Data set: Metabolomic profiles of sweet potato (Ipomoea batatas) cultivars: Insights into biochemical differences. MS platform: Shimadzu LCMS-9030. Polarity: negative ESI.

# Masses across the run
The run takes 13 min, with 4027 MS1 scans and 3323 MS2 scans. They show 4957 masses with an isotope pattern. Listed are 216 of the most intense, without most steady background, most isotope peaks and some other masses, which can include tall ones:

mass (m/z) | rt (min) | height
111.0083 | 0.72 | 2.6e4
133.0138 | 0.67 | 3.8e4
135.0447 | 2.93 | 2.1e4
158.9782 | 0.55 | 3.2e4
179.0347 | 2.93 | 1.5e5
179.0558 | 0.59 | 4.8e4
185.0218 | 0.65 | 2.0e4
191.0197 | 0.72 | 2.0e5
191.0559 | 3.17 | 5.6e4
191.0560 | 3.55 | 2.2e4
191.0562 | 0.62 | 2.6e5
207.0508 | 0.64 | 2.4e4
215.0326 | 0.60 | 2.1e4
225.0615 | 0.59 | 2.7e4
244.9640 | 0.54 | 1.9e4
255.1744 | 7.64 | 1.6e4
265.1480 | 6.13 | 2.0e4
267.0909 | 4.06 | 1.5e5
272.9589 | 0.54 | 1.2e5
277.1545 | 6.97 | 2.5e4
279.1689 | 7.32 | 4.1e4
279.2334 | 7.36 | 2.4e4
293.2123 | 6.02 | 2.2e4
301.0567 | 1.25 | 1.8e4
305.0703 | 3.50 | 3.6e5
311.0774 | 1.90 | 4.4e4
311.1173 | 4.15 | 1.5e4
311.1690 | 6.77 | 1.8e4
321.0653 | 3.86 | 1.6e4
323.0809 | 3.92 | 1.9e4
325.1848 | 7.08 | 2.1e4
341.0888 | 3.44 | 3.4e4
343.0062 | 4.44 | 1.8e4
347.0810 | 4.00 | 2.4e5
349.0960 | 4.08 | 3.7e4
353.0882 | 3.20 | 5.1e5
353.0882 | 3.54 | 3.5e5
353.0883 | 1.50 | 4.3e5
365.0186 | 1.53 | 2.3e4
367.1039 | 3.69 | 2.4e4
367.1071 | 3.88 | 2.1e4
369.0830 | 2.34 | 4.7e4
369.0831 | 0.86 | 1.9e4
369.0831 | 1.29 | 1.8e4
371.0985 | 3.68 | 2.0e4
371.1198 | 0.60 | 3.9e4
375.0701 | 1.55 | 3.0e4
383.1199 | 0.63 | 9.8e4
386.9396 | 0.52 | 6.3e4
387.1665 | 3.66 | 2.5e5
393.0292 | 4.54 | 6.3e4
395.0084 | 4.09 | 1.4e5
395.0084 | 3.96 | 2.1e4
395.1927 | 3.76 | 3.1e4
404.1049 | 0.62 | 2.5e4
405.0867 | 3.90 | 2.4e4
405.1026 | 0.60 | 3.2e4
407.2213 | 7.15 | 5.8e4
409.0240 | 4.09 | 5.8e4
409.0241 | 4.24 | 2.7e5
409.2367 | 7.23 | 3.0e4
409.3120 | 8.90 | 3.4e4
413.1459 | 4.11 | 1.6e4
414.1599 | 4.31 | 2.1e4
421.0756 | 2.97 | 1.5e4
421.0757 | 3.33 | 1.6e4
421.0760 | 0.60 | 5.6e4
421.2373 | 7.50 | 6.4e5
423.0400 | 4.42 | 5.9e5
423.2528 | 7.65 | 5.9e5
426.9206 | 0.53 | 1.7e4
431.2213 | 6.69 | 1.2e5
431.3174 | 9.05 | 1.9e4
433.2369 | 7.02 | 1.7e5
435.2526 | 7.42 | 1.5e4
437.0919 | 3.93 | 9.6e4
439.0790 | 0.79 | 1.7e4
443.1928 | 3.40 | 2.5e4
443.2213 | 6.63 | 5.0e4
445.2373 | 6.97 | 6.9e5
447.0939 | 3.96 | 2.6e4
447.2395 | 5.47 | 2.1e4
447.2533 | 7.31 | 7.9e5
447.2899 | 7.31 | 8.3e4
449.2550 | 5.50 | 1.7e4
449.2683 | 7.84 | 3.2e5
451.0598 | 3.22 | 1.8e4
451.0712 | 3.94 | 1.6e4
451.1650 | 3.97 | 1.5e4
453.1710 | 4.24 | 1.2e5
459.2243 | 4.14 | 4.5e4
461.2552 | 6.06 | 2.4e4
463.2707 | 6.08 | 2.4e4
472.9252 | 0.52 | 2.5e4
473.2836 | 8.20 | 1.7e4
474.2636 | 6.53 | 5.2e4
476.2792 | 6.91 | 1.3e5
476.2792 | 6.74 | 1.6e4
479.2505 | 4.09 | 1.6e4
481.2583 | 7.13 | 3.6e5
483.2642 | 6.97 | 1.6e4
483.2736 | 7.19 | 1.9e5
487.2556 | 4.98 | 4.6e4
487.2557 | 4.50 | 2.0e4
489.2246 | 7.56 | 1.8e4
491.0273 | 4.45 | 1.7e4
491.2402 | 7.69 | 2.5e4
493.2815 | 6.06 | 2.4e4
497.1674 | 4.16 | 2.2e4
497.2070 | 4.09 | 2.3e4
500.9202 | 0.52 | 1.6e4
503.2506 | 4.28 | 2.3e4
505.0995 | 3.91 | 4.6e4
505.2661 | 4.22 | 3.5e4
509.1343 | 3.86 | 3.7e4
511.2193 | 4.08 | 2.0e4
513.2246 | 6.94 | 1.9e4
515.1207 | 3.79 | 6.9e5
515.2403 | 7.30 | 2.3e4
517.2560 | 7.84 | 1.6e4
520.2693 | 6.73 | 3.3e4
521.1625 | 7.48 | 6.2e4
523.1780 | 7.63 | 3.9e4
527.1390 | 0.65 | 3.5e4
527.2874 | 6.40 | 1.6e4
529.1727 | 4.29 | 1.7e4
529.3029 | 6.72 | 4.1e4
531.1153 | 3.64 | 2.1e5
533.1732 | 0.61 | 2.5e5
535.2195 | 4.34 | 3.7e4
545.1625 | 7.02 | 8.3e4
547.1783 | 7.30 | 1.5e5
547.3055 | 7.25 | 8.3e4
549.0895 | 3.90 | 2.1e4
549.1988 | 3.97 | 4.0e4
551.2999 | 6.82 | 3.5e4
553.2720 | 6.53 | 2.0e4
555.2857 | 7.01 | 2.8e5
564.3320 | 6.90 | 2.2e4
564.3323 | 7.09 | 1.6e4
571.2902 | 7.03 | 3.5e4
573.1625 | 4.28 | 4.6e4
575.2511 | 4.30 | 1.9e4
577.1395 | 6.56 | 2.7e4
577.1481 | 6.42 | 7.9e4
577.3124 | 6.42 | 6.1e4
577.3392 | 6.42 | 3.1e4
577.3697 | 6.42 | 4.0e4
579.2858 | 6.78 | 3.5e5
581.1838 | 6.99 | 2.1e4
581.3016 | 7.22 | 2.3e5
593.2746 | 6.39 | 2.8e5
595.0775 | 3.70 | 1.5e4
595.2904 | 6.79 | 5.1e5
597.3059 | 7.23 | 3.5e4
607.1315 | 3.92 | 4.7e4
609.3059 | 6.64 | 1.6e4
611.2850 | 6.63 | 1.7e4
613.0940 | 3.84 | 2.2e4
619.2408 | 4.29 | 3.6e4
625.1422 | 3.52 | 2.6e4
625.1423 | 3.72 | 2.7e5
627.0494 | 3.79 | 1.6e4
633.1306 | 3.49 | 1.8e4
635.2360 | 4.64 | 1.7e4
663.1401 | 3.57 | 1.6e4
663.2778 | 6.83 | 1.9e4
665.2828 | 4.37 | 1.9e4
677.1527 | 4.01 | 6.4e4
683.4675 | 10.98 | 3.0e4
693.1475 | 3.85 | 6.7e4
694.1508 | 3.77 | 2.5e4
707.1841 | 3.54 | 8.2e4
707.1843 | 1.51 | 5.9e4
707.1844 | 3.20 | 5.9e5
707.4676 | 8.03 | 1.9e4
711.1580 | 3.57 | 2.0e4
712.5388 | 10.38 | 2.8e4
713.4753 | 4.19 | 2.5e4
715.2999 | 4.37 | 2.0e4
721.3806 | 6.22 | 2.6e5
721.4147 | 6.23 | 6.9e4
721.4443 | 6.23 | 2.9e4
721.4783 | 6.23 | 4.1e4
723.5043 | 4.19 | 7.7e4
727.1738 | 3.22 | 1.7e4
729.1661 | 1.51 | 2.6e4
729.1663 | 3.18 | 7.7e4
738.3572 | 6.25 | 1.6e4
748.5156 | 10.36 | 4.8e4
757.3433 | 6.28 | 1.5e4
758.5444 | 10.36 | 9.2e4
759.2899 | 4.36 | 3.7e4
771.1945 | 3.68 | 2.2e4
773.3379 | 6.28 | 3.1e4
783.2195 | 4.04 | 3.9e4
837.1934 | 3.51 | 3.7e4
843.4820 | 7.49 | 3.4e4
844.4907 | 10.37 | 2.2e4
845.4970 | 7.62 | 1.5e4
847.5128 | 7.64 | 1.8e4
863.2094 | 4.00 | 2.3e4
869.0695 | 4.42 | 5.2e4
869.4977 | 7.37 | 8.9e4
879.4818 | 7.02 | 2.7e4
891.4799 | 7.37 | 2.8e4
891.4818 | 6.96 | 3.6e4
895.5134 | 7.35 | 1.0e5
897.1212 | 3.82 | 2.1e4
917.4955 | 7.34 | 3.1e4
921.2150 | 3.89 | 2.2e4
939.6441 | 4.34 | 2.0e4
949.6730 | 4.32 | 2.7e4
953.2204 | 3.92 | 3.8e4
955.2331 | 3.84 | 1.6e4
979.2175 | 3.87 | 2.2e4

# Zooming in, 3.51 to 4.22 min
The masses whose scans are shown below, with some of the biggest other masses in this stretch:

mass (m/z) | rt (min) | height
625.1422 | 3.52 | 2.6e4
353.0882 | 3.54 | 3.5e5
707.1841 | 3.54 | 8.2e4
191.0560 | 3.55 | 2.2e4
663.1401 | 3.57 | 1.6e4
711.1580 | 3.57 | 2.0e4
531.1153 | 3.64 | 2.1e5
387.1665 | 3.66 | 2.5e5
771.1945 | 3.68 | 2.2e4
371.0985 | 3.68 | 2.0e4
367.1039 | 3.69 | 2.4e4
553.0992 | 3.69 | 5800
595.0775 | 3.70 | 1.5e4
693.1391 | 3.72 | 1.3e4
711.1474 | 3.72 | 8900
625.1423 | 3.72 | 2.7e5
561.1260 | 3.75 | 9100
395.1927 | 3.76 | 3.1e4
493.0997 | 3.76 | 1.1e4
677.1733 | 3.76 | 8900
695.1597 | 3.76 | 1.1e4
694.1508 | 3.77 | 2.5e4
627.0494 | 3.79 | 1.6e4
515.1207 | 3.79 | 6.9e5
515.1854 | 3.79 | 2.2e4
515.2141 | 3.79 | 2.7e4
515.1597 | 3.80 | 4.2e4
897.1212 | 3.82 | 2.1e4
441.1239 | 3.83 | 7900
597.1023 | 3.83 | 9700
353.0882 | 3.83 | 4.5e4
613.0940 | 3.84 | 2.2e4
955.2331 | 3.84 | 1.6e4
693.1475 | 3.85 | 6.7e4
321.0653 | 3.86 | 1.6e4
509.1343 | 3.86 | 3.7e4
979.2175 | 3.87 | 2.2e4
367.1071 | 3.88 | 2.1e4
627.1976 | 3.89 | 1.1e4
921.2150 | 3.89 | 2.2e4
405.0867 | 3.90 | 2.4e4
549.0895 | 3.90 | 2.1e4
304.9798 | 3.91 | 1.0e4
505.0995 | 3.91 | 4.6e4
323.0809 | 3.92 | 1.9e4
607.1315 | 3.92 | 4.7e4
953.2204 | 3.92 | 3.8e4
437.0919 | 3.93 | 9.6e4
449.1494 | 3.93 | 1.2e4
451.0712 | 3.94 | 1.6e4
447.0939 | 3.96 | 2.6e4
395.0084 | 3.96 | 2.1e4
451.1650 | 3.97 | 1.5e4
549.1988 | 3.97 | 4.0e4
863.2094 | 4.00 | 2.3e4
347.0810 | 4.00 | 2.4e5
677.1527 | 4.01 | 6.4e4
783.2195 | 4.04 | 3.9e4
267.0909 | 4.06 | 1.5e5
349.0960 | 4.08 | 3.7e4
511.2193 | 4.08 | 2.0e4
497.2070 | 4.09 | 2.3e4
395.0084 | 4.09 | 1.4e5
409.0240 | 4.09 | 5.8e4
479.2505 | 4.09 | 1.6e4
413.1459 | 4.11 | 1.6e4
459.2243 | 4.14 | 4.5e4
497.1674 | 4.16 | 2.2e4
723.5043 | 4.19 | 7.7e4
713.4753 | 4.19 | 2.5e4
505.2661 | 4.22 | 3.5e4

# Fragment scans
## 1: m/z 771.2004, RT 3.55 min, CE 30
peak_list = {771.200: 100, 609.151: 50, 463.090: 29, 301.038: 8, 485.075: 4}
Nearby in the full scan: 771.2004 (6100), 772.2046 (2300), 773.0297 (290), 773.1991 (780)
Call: Ion formula C33H39O21-; adduct and structure open. This scan alone may not settle the call.

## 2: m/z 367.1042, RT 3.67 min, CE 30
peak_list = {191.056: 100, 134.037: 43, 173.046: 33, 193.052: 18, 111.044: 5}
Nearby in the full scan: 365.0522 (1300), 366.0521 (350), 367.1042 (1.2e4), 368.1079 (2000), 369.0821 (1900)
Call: [M-H]- of C17H20O9. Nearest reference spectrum 3-O-Feruloylquinic acid, COc1cc(C=CC(=O)OC2CC(O)(C(=O)O)CC(O)C2O)ccc1O; the fit is partial, so an isomer is as likely. Could also be 4-Feruloylquinic acid (COc1cc(C=CC(=O)OC2C(O)CC(O)(C(=O)O)CC2O)ccc1O).
Peak formulas, by exact mass: 191.056 = C7H11O6- | 173.046 = C7H9O5- | 134.037 = C8H6O2-•

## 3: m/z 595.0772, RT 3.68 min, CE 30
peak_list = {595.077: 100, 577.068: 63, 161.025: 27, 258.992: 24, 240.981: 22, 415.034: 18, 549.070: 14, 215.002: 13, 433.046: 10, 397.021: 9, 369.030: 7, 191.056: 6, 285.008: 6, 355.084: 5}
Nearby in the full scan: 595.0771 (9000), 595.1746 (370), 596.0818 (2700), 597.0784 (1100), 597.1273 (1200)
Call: Ion formula C25H23O15S-; adduct and structure open.
Peak formulas, by exact mass: 595.077 = C25H23O15S- (precursor) | 577.068 = C25H21O14S- (H2O lost) | 549.070 = C24H21O13S- (CH2O2 lost) | 433.046 = C16H17O12S- | 415.034 = C16H15O11S- | 369.030 = C11H13O14- | 285.008 = C11H9O7S- | 258.992 = C9H7O7S- | 240.981 = C9H5O6S- | 215.002 = C8H7O5S- | 191.056 = C7H11O6- | 161.025 = C9H5O3-

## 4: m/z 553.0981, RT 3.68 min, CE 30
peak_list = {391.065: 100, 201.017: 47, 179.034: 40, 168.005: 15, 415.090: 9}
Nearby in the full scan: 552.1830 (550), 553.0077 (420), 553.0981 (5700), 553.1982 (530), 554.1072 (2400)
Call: C25H22NaO13-; most likely C25H24O13 as [M+Na-2H]-. No structure assigned. This ion alone may not settle the call.
Peak formulas, by exact mass: 415.090 = C17H19O12- | 391.065 = C16H16NaO10- | 201.017 = C9H6NaO4- | 179.034 = C9H7O4-

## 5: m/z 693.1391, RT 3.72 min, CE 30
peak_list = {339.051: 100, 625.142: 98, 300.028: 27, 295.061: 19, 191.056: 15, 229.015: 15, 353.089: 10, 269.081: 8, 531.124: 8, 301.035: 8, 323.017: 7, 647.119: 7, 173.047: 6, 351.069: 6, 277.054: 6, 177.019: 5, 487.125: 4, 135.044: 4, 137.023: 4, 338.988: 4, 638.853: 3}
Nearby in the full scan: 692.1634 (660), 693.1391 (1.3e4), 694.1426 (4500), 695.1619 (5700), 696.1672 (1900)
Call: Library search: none. Formula candidates: C25H33N4O15S2- 0.08.

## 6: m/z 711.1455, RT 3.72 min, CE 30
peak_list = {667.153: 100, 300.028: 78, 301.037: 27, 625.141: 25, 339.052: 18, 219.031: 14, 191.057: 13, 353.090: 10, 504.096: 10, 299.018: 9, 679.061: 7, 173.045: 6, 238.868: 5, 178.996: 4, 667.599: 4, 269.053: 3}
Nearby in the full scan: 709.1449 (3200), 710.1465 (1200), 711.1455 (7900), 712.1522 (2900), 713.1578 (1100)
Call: C30H31O20-; most likely C30H32O20 as [M-H]-. No structure assigned.
Candidates for C30H32O20 [M-H]-, with the chance of each: O=C(O)CC(=O)OCC1OC(OC2C(Oc3c(-c4ccc(O)c(O)c4)oc4cc(O)cc(O)c4c3=O)OC(CO)C(O)C2O)C(O)C(O)C1O (in silico) (14%) | O=C(O)CC(=O)OCC1OC(Oc2c(-c3ccc(O)c(O)c3)oc3cc(O)cc(O)c3c2=O)C(OC2OC(CO)C(O)C(O)C2O)C(O)C1O (in silico) (7%) | other (79%)
Peak formulas, by exact mass: 667.153 = C29H31O18- (CO2 lost) | 625.141 = C27H29O17- (C3H2O3 lost) | 339.052 = C18H11O7- | 300.028 = C15H8O7-• | 191.057 = C7H11O6- | 173.045 = C7H9O5-

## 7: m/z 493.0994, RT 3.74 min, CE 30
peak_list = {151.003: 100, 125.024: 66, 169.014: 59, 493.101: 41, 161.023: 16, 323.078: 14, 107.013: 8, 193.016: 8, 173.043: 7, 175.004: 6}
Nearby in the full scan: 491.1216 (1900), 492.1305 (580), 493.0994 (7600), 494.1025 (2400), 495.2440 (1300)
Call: C22H21O13-; most likely C22H22O13 as [M-H]-. No structure assigned.
Peak formulas, by exact mass: 493.101 = C22H21O13- (precursor) | 323.078 = C15H15O8- | 169.014 = C7H5O5- | 125.024 = C6H5O3-

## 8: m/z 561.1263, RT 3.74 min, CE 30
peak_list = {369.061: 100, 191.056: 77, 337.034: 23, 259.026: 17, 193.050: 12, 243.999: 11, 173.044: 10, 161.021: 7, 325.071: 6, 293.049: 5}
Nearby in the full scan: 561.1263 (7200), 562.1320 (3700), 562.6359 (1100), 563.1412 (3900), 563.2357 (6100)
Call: Ion formula C26H25O14-; adduct and structure open.
Peak formulas, by exact mass: 369.061 = C19H13O8- | 325.071 = C18H13O6- | 259.026 = C13H7O6- | 193.050 = C10H9O4- | 191.056 = C7H11O6-

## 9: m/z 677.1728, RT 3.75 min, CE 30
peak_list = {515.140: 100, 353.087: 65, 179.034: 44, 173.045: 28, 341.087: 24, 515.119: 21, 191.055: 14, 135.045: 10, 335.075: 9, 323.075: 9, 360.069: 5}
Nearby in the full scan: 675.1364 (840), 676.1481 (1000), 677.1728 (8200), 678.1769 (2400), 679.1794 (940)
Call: C31H33O17-; most likely C31H34O17 as [M-H]-. No structure assigned. Likely class: Organooxygen compounds.
Candidates for C31H34O17 [M-H]-, with the chance of each: O=C(C=Cc1ccc(O)c(O)c1)OC1CC(O)(C(=O)O)CC(O)C1OC(=O)C=Cc1ccc(OC2OC(CO)C(O)C(O)C2O)c(O)c1 (16%) | O=C(C=Cc1ccc(OC2OC(CO)C(O)C(O)C2O)c(O)c1)OC1CC(OC(=O)C=Cc2ccc(O)c(O)c2)(C(=O)O)CC(O)C1O (4%) | other (80%)
Peak formulas, by exact mass: 515.140 = C22H27O14- | 515.119 = C25H23O12- | 353.087 = C16H17O9- | 341.087 = C15H17O9- | 179.034 = C9H7O4- | 173.045 = C7H9O5- | 135.045 = C8H7O2-

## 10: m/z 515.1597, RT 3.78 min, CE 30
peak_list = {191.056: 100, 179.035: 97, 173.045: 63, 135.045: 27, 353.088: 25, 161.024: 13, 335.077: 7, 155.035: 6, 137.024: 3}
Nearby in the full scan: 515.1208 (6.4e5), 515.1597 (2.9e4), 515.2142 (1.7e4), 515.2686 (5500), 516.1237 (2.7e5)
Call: C26H27O11-; most likely C26H28O11 as [M-H]-. No structure assigned. The spectrum may be mixed.
Peak formulas, by exact mass: 353.088 = C16H17O9- | 335.077 = C16H15O8- | 191.056 = C7H11O6- | 179.035 = C9H7O4- | 173.045 = C7H9O5- | 161.024 = C9H5O3- | 155.035 = C7H7O4- | 135.045 = C8H7O2-

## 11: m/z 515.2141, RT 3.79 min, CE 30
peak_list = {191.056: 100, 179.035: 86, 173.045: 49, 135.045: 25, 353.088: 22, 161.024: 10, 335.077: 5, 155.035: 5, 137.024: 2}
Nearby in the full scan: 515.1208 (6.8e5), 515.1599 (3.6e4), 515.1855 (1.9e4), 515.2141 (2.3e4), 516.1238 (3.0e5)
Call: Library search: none. Formula candidates: C24H35O12- 0.91. Top candidate: [M-H]- of C24H36O12. If C24H35O12-: assigned product ions: 353.088 C16H17O9-, 191.056 C7H11O6-, 179.035 C9H7O4-, 173.045 C7H9O5-, 161.024 C9H5O3-, 155.035 C7H7O4-, 135.045 C8H7O2-. The spectrum may be mixed.

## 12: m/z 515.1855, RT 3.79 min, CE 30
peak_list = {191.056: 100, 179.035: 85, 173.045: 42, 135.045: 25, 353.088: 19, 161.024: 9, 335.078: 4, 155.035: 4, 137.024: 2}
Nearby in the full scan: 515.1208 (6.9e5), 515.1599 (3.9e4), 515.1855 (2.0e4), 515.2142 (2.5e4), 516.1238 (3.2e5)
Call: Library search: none. Formula candidates: C26H31N2O7S- 0.09. The spectrum may be mixed.

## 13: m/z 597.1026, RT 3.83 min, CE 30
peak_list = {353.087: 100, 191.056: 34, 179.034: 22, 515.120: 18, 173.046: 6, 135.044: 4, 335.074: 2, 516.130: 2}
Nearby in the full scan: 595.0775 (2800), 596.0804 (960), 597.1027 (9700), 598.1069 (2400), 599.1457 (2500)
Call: Tentative composition C26H26ClO14-. This ion alone may not settle the call.
Peak formulas, by exact mass: 515.120 = C25H23O12- (CH3ClO2 lost) | 353.087 = C16H17O9- | 191.056 = C7H11O6- | 179.034 = C9H7O4- | 173.046 = C7H9O5- | 135.044 = C8H7O2-

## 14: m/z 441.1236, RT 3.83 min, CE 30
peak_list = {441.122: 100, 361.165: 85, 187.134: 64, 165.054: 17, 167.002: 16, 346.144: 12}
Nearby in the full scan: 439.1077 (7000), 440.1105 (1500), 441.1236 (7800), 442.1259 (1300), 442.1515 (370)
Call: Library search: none. Formula candidates: C21H21N4O5S- 0.10. Precursor loses SO3 to 361.165.

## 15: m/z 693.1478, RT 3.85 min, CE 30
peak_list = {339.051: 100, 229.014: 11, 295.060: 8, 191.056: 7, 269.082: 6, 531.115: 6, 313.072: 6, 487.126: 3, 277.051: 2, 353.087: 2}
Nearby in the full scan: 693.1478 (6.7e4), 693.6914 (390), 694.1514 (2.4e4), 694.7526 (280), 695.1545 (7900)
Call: C34H29O16-; most likely C34H30O16 as [M-H]-. No structure assigned.
Peak formulas, by exact mass: 531.115 = C25H23O13- | 339.051 = C18H11O7- | 313.072 = C17H13O6- | 295.060 = C17H11O5- | 269.082 = C16H13O4- | 191.056 = C7H11O6-

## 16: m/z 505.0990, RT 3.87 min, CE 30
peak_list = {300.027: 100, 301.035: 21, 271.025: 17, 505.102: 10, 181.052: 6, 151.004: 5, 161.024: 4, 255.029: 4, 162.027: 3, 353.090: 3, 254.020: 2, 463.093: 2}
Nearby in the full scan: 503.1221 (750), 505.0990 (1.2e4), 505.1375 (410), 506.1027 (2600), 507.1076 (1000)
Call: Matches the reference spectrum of Quercetin-3-O-glucosyl-6''-acetate. Formula C23H22O13, ion [M-H]-, structure CC(=O)OCC1OC(Oc2c(-c3ccc(O)c(O)c3)oc3cc(O)cc(O)c3c2=O)C(O)C(O)C1O. Isomers are not excluded.
Peak formulas, by exact mass: 505.102 = C23H21O13- (precursor) | 301.035 = C15H9O7- | 300.027 = C15H8O7-•

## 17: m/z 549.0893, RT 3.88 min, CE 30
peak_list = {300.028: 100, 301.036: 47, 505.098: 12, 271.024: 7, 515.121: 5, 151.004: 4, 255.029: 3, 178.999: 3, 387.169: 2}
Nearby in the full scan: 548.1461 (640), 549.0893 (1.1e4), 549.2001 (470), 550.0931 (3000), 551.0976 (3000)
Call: Level 2: Quercetin 3-O-malonylglucoside | C24H22O15 | [M-H]- | O=C(O)CC(=O)OCC1OC(Oc2c(-c3ccc(O)c(O)c3)oc3cc(O)cc(O)c3c2=O)C(O)C(O)C1O A positional isomer or stereoisomer could give the same spectrum.
Peak formulas, by exact mass: 301.036 = C15H9O7- | 300.028 = C15H8O7-•

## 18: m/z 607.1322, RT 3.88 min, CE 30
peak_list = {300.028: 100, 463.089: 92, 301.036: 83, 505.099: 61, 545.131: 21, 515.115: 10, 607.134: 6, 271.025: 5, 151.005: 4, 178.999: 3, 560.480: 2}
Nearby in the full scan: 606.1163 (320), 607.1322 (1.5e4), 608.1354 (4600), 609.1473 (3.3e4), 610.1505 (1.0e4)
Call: Ion formula C27H27O16-; adduct and structure open. Likely class: Flavonoids.
Peak formulas, by exact mass: 607.134 = C27H27O16- (precursor) | 545.131 = C26H25O13- (CH2O3 lost) | 505.099 = C23H21O13- | 463.089 = C21H19O12- | 301.036 = C15H9O7- | 300.028 = C15H8O7-•

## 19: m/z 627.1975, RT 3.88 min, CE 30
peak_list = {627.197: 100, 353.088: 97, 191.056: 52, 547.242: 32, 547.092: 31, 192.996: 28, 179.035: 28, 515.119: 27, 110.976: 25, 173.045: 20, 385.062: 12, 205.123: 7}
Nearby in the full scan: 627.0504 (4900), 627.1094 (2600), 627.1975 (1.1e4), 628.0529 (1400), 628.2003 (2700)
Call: Ion C32H33F2N2O7S-; neutral C32H34F2N2O7S, RDBE 16; structure open.
Peak formulas, by exact mass: 627.197 = C32H33F2N2O7S- (precursor) | 547.242 = C32H33F2N2O4- (SO3 lost) | 515.119 = C29H22FNO5S-• | 205.123 = C13H17O2- | 192.996 = C9H5O3S- | 191.056 = C7H11O6- | 110.976 = CH3O4S-

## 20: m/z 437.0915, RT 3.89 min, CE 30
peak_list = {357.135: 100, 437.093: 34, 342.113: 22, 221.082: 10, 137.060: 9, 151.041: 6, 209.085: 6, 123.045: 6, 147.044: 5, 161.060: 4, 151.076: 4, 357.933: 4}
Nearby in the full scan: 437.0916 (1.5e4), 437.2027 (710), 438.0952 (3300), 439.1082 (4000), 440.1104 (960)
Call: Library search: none. No formula scored well. Precursor loses SO3 to 357.135. Fragments with one fitting formula: 123.045 C7H7O2-.

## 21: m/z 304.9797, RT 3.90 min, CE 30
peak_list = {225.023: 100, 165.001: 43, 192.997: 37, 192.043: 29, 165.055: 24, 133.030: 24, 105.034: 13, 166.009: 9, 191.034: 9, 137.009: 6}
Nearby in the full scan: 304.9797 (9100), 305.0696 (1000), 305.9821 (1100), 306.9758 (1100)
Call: C10H9O7S2-; most likely C10H10O7S2 as [M-H]-. No structure assigned.
Peak formulas, by exact mass: 225.023 = C10H9O4S- (SO3 lost) | 192.997 = C9H5O3S- | 192.043 = C10H8O4-• | 165.055 = C9H9O3- | 165.001 = C8H5O2S- | 137.009 = C3H5O6- | 133.030 = C8H5O2- | 105.034 = C7H5O-

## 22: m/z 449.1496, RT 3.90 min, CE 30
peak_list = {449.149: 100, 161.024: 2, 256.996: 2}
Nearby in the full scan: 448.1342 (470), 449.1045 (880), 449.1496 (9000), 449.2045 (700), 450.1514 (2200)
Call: Tentative composition C19H29O10S-. This ion alone may not settle the call.
Peak formulas, by exact mass: 449.149 = C19H29O10S- (precursor) | 256.996 = C6H9O9S- | 161.024 = C9H5O3-

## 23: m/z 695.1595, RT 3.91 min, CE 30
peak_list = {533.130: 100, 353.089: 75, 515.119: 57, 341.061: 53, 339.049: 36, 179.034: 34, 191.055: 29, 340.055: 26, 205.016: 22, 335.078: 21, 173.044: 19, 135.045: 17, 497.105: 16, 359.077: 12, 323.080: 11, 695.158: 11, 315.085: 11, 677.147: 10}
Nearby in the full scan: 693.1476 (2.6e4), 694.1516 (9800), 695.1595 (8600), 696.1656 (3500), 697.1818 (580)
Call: Ion formula C34H31O16-; adduct and structure open.
Peak formulas, by exact mass: 695.158 = C34H31O16- (precursor) | 533.130 = C25H25O13- | 515.119 = C25H23O12- | 497.105 = C32H17O6- | 359.077 = C18H15O8- | 353.089 = C16H17O9- | 339.049 = C18H11O7- | 335.078 = C16H15O8- | 135.045 = C8H7O2-

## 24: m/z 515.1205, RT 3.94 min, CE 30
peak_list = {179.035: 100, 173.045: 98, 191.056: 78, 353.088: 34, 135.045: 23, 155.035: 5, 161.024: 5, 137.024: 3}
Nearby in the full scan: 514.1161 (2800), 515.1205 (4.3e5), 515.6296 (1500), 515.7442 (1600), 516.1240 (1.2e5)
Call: Ion formula C25H23O12-; adduct and structure open. Likely class: Organooxygen compounds. Possibly formed in the source.
Peak formulas, by exact mass: 353.088 = C16H17O9- | 191.056 = C7H11O6- | 179.035 = C9H7O4- | 173.045 = C7H9O5- | 161.024 = C9H5O3- | 155.035 = C7H7O4- | 135.045 = C8H7O2-

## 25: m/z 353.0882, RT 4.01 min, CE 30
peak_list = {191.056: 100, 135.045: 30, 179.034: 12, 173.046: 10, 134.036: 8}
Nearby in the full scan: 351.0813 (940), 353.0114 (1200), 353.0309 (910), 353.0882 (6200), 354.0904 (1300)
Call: Ion formula C16H17O9-; adduct and structure open. Possibly formed in the source.
Peak formulas, by exact mass: 191.056 = C7H11O6- | 179.034 = C9H7O4- | 173.046 = C7H9O5- | 135.045 = C8H7O2-

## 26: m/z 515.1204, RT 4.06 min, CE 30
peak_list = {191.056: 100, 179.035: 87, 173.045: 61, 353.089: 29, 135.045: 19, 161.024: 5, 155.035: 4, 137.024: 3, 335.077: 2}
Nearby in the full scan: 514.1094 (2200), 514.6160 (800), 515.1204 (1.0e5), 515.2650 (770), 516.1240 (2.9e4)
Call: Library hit: 3,4-di-O-caffeoylquinic acid; C25H24O12; [M-H]-; O=C(C=Cc1ccc(O)c(O)c1)OC1CC(O)(C(=O)O)CC(O)C1OC(=O)C=Cc1ccc(O)c(O)c1. The spectrum does not separate it from Isochlorogenic acid A (O=C(C=Cc1ccc(O)c(O)c1)OC1CC(O)(C(=O)O)CC(OC(=O)C=Cc2ccc(O)c(O)c2)C1O).
Peak formulas, by exact mass: 353.089 = C16H17O9- | 335.077 = C16H15O8- | 191.056 = C7H11O6- | 179.035 = C9H7O4- | 173.045 = C7H9O5- | 161.024 = C9H5O3- | 155.035 = C7H7O4- | 137.024 = C7H5O3- | 135.045 = C8H7O2-

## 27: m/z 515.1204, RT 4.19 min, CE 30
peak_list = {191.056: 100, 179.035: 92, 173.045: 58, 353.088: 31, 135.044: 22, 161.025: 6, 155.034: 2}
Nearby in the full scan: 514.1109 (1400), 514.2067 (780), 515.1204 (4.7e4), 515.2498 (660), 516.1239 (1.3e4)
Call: Likely 3,4-di-O-caffeoylquinic acid, O=C(C=Cc1ccc(O)c(O)c1)OC1CC(O)(C(=O)O)CC(O)C1OC(=O)C=Cc1ccc(O)c(O)c1 (C25H24O12, [M-H]-). Likely class: Organooxygen compounds.
Candidates for C25H24O12 [M-H]-, with the chance of each: 3,4-di-O-caffeoylquinic acid, O=C(C=Cc1ccc(O)c(O)c1)OC1CC(O)(C(=O)O)CC(O)C1OC(=O)C=Cc1ccc(O)c(O)c1 (70%) | Isochlorogenic acid A, O=C(C=Cc1ccc(O)c(O)c1)OC1CC(O)(C(=O)O)CC(OC(=O)C=Cc2ccc(O)c(O)c2)C1O (5%) | other (25%)
Peak formulas, by exact mass: 353.088 = C16H17O9- | 191.056 = C7H11O6- quinate | 179.035 = C9H7O4- caffeate | 173.045 = C7H9O5- | 161.025 = C9H5O3- | 135.044 = C8H7O2-

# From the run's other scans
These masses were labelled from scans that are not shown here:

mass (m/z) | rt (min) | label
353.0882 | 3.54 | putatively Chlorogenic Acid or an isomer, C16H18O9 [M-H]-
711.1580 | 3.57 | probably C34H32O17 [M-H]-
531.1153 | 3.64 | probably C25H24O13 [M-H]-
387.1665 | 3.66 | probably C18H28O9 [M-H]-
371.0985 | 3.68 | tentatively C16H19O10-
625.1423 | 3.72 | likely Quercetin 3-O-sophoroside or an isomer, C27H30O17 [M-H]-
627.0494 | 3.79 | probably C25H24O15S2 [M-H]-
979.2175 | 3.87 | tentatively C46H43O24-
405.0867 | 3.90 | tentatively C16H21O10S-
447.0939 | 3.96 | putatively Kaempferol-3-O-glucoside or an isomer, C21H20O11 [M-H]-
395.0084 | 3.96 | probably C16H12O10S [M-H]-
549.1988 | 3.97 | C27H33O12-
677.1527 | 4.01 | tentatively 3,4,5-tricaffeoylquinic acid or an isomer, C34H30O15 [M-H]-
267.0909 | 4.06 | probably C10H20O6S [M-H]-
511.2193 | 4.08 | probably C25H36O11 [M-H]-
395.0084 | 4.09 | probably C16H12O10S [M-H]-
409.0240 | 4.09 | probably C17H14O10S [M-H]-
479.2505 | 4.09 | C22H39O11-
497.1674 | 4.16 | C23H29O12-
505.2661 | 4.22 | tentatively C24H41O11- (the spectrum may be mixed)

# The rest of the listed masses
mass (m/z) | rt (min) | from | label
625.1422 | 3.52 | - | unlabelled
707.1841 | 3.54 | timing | probably [2M-H]- of the molecule that gives 353.0882 (putatively Chlorogenic Acid or an isomer)
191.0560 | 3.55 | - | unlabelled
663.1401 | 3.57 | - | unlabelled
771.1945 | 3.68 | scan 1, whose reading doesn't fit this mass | unlabelled
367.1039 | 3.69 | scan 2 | tentatively 3-O-Feruloylquinic acid or an isomer, C17H20O9 [M-H]-
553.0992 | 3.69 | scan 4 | probably C25H24O13 [M+Na-2H]-
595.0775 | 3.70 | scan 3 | C25H23O15S-
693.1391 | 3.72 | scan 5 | unlabelled
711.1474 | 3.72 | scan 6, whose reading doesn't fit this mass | unlabelled
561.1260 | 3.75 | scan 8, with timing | probably [M+HCOO]- of the molecule that gives 515.1207 (putatively 3,4-di-O-caffeoylquinic acid or an isomer)
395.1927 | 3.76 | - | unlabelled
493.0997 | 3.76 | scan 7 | probably C22H22O13 [M-H]-
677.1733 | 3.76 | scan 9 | probably C31H34O17 [M-H]-
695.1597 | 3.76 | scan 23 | C34H31O16-
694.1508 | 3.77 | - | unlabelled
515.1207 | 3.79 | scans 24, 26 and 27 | putatively 3,4-di-O-caffeoylquinic acid or an isomer, C25H24O12 [M-H]-
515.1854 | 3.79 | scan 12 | unlabelled
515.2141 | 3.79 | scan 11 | unlabelled
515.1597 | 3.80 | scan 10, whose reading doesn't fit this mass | unlabelled
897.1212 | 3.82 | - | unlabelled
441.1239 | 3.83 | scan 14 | unlabelled
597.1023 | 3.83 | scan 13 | tentatively C26H26ClO14-
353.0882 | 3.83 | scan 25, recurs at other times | C16H17O9- (perhaps background, or a peak's tail)
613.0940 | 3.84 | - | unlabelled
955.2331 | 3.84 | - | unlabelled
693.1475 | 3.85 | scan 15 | probably C34H30O16 [M-H]-
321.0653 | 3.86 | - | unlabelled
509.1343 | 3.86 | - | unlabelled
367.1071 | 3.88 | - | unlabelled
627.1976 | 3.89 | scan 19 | C32H33F2N2O7S-
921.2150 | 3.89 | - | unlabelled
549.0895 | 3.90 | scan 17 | putatively Quercetin 3-O-malonylglucoside or an isomer, C24H22O15 [M-H]-
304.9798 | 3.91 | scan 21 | probably C10H10O7S2 [M-H]-
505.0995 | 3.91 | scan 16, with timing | putatively Quercetin-3-O-glucosyl-6''-acetate or an isomer, C23H22O13 [M-H]-, though it may just be an in-source fragment of the molecule that gives 607.1315 (C27H27O16-)
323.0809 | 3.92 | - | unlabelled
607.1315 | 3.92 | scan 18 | C27H27O16-
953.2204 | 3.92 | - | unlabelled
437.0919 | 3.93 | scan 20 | unlabelled
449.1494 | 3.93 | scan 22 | tentatively C19H29O10S-
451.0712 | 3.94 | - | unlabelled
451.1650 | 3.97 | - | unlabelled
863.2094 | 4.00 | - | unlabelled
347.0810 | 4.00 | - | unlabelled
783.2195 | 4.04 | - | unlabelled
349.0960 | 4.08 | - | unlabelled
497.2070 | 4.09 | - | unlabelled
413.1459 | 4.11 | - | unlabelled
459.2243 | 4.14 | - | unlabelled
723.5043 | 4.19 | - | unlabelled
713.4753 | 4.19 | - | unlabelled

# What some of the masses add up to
- At 3.54 min, 2 masses probably come from one molecule, putatively Chlorogenic Acid or an isomer (C16H18O9): 353.0882 [M-H]- and 707.1841 [2M-H]-.
- At 3.79 min, 2 masses probably come from one molecule, putatively 3,4-di-O-caffeoylquinic acid or an isomer (C25H24O12): 515.1207 [M-H]- and 561.1260 [M+HCOO]-.